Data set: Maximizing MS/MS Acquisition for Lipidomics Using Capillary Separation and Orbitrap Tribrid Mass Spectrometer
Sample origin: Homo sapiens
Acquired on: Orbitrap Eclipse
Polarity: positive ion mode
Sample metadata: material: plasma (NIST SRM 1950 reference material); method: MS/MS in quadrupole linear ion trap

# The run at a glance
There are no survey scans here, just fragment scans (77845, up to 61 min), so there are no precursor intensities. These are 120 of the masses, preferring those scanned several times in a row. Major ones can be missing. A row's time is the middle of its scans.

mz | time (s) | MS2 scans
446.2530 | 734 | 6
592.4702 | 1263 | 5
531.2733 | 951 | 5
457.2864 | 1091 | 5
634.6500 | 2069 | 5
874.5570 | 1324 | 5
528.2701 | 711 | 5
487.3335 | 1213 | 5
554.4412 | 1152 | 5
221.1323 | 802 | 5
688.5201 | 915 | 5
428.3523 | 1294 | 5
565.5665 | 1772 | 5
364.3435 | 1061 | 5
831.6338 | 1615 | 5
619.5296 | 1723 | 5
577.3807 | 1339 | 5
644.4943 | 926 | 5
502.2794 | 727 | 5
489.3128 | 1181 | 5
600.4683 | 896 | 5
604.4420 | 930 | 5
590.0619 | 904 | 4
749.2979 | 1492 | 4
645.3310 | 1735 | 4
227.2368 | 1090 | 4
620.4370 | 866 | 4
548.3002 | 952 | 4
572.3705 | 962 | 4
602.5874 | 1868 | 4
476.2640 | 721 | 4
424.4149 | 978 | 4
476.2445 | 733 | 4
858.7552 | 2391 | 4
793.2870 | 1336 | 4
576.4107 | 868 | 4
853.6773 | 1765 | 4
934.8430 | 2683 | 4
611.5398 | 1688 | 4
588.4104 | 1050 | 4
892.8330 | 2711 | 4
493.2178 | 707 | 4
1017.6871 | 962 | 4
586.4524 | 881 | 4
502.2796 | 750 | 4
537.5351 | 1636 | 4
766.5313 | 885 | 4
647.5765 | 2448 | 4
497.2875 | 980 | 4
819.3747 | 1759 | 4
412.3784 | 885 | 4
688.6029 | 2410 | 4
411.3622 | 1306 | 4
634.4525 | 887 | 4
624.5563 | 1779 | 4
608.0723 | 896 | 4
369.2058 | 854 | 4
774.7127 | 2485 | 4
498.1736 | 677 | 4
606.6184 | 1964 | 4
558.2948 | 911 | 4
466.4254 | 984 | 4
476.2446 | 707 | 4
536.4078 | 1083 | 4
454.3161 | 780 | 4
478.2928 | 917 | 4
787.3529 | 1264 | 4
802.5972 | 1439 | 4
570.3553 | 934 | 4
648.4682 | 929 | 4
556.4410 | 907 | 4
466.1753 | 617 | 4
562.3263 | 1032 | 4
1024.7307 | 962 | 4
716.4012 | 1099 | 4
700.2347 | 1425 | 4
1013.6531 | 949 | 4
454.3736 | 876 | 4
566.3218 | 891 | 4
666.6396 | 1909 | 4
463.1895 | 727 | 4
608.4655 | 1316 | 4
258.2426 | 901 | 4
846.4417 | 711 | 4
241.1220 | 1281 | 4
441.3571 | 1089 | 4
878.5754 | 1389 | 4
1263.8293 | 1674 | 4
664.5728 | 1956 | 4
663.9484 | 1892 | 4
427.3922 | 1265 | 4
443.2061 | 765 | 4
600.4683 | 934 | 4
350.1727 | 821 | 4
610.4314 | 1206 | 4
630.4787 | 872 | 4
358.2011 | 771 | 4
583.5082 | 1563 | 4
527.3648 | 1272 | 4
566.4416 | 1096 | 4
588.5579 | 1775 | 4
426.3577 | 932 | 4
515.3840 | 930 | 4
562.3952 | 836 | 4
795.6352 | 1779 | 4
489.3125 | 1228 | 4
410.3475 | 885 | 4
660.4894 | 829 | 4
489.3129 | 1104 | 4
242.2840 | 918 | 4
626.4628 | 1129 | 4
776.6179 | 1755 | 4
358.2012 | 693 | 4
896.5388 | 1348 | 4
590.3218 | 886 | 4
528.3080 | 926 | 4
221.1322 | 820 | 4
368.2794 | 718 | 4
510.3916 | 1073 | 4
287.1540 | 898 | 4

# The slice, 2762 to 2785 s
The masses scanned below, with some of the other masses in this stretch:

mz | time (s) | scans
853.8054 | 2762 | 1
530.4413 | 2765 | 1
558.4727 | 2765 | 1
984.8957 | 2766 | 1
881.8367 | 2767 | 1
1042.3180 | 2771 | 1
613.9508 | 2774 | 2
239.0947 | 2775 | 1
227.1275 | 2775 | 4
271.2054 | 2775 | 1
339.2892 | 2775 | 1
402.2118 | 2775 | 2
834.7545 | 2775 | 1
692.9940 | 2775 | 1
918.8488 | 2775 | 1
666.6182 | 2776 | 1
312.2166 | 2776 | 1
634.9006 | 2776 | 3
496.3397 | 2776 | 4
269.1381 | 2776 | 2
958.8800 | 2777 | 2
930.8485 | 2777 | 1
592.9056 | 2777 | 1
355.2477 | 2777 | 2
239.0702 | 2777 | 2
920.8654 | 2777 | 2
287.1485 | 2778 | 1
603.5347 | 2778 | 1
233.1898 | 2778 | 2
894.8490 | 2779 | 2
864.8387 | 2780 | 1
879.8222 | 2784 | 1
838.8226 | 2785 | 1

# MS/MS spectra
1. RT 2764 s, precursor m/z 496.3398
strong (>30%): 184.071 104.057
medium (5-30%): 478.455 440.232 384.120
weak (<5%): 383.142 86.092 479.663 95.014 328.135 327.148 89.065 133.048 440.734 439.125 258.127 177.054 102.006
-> Ion formula probably C24H51NO7P+.

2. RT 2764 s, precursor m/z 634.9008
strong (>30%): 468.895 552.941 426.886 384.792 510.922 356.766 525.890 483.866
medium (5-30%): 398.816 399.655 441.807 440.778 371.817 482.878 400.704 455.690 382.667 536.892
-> Reads as inorganic or metal-containing ion. Estimated probability 0.65.

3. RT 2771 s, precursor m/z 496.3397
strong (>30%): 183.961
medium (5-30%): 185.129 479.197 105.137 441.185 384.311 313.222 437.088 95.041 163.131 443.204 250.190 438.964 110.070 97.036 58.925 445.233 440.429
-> Ion formula probably C24H51NO7P+. A better scan would help confirm this. Much of the strong signal is not assigned to this ion.

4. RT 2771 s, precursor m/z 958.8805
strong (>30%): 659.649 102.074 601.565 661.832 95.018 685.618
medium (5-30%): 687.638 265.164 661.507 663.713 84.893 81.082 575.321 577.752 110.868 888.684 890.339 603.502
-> Ion formula probably C61H116NO6+.

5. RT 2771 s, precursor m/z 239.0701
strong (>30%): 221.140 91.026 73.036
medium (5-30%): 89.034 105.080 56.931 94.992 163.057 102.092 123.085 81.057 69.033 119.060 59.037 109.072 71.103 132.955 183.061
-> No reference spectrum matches. No formula scored well.

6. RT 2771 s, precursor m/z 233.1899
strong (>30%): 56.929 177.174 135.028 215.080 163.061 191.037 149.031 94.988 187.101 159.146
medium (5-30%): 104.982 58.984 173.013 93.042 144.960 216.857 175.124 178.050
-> Ion formula probably C16H25O+. Much of the strong signal is not assigned to this ion.

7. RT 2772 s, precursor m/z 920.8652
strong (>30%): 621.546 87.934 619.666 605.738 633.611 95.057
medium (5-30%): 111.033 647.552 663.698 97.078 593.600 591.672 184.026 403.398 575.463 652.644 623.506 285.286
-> Ion formula probably C58H114NO6+.

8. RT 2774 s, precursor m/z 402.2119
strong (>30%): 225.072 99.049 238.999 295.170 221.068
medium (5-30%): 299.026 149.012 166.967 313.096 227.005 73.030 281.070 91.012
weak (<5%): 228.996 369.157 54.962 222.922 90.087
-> Reads as siloxane background ion. A better scan would help confirm this. Estimated probability 0.93.

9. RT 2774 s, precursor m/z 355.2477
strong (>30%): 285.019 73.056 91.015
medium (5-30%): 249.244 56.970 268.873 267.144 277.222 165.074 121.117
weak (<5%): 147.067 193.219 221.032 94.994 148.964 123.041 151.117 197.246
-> Ion formula probably C20H35O5+. Another ion of the same compound would help confirm this. Much of the strong signal is not assigned to this ion.

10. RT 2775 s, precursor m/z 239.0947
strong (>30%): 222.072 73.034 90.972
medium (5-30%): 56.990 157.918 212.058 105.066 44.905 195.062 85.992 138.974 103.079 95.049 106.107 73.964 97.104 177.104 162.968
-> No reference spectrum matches. No formula scored well.

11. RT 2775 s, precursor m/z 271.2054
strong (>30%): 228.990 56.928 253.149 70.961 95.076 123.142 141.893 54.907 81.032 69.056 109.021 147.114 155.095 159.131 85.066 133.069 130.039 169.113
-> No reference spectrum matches. No formula scored well.

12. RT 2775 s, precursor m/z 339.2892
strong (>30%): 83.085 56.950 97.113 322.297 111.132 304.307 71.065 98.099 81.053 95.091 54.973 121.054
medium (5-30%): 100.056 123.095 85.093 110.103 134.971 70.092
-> Ion formula probably C21H39O3+. Much of the strong signal is not assigned to this ion.

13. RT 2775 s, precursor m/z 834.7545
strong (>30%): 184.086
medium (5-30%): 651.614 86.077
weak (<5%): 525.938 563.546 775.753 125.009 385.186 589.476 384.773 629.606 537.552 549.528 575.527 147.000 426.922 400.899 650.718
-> Ion formula probably C52H100NO6+. Much of the strong signal is not assigned to this ion.

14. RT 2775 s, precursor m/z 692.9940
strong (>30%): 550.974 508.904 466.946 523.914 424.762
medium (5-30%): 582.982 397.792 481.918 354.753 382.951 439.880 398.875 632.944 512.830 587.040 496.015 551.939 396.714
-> Reads as inorganic or metal-containing ion. Estimated probability 0.65.

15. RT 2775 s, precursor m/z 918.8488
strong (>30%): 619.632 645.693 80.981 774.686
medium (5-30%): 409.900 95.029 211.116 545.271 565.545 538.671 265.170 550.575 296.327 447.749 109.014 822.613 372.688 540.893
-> Ion formula probably C58H112NO6+. Much of the strong signal is not assigned to this ion.

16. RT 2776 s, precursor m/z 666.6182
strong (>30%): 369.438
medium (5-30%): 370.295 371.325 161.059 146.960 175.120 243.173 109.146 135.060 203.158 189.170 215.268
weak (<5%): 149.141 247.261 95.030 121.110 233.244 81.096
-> Ion formula C45H80NO2+; adduct and structure open. A better scan would help confirm this. Much of the strong signal is not assigned to this ion.

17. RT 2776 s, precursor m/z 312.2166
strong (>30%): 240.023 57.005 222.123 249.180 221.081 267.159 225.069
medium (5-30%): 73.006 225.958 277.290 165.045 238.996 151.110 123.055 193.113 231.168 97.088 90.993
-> Ion formula probably C17H30NO4+. Much of the strong signal is not assigned to this ion.

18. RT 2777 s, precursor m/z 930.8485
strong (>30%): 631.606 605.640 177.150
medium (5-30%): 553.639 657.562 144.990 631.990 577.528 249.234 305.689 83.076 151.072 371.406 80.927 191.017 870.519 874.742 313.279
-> Ion formula probably C59H112NO6+.

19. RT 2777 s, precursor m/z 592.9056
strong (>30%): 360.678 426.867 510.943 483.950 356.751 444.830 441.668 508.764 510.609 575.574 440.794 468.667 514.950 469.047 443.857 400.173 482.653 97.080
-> Reads as inorganic or metal-containing ion. Estimated probability 0.65.

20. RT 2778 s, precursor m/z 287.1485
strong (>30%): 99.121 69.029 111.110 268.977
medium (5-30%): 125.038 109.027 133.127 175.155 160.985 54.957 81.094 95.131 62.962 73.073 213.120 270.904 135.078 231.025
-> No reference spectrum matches. No formula scored well.

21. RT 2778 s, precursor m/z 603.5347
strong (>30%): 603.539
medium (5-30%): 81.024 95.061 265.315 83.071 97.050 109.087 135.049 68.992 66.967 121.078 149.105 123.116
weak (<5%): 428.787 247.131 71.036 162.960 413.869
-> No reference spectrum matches. No formula scored well.

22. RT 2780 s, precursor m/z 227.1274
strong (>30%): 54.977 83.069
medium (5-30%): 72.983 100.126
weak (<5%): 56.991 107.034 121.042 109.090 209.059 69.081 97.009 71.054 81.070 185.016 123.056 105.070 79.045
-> Ion formula C12H19O4+; adduct and structure open. A better scan would help confirm this. Much of the strong signal is not assigned to this ion.

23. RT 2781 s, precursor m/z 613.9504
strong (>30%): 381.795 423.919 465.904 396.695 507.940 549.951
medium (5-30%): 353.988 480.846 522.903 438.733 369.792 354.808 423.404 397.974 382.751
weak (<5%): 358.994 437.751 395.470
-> Reads as inorganic or metal-containing ion. Estimated probability 0.65.

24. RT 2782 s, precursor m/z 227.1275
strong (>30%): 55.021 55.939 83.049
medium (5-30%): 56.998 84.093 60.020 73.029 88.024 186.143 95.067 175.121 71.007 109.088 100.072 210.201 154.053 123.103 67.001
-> Ion formula probably C12H19O4+. Much of the strong signal is not assigned to this ion.

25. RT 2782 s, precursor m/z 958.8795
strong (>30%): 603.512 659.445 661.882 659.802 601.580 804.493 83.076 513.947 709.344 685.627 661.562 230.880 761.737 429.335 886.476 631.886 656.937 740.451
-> Ion formula probably C61H116NO6+. Much of the strong signal is not assigned to this ion.

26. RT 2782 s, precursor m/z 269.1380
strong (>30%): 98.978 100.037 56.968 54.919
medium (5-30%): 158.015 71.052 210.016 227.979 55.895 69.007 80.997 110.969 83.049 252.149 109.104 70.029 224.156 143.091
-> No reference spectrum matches. No formula scored well.

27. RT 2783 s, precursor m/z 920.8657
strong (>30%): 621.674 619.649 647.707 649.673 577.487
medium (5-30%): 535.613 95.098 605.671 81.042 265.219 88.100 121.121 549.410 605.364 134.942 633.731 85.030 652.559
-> Ion formula probably C58H114NO6+.

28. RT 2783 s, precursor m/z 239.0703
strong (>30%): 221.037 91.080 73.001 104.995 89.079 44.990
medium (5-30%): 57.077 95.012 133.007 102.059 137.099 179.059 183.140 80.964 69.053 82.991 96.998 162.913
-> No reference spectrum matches. No formula scored well.

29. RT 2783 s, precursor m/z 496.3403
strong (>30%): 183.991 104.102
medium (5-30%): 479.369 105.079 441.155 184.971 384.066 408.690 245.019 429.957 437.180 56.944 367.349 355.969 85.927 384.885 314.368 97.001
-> Ion formula probably C24H51NO7P+.

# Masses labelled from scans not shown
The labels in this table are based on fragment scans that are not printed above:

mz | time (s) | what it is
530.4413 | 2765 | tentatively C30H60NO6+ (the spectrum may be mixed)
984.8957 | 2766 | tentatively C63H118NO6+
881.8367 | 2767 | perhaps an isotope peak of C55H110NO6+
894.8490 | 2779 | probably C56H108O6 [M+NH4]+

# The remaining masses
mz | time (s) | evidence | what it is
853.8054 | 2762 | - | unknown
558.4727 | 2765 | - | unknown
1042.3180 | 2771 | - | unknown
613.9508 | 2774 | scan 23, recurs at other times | probably an inorganic or metal-containing ion (perhaps background, or a peak's tail)
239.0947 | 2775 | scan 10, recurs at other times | unknown (perhaps background, or a peak's tail)
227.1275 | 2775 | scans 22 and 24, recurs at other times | probably C12H19O4+ (the spectrum may be mixed) (perhaps background, or a peak's tail)
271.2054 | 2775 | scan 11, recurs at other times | unknown (perhaps background, or a peak's tail)
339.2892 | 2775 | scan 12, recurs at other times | tentatively C21H39O3+ (the spectrum may be mixed) (perhaps background, or a peak's tail)
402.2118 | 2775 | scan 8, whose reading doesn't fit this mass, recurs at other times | unknown (perhaps background, or a peak's tail)
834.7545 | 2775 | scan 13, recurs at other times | tentatively C52H100NO6+ (the spectrum may be mixed) (perhaps background, or a peak's tail)
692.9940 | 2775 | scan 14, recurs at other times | probably an inorganic or metal-containing ion (perhaps background, or a peak's tail)
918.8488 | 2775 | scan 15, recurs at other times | tentatively C58H112NO6+ (the spectrum may be mixed) (perhaps background, or a peak's tail)
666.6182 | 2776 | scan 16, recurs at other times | probably C45H80NO2+ (the spectrum may be mixed) (perhaps background, or a peak's tail)
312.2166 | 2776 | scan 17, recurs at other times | tentatively C17H30NO4+ (the spectrum may be mixed) (perhaps background, or a peak's tail)
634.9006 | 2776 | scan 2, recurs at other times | probably an inorganic or metal-containing ion (perhaps background, or a peak's tail)
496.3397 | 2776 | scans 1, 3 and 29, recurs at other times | tentatively C24H51NO7P+ (perhaps background, or a peak's tail)
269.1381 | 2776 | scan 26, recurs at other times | unknown (perhaps background, or a peak's tail)
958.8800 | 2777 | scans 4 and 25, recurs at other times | tentatively C61H116NO6+ (perhaps background, or a peak's tail)
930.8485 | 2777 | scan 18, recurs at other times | tentatively C59H112NO6+ (perhaps background, or a peak's tail)
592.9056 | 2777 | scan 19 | probably an inorganic or metal-containing ion
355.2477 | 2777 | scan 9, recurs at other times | tentatively C20H35O5+ (the spectrum may be mixed) (perhaps background, or a peak's tail)
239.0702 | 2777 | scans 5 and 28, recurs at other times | unknown (perhaps background, or a peak's tail)
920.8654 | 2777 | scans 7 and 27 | tentatively C58H114NO6+
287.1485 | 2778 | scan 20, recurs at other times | unknown (perhaps background, or a peak's tail)
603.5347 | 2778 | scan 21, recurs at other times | unknown (perhaps background, or a peak's tail)
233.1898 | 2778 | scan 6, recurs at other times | tentatively C16H25O+ (the spectrum may be mixed) (perhaps background, or a peak's tail)
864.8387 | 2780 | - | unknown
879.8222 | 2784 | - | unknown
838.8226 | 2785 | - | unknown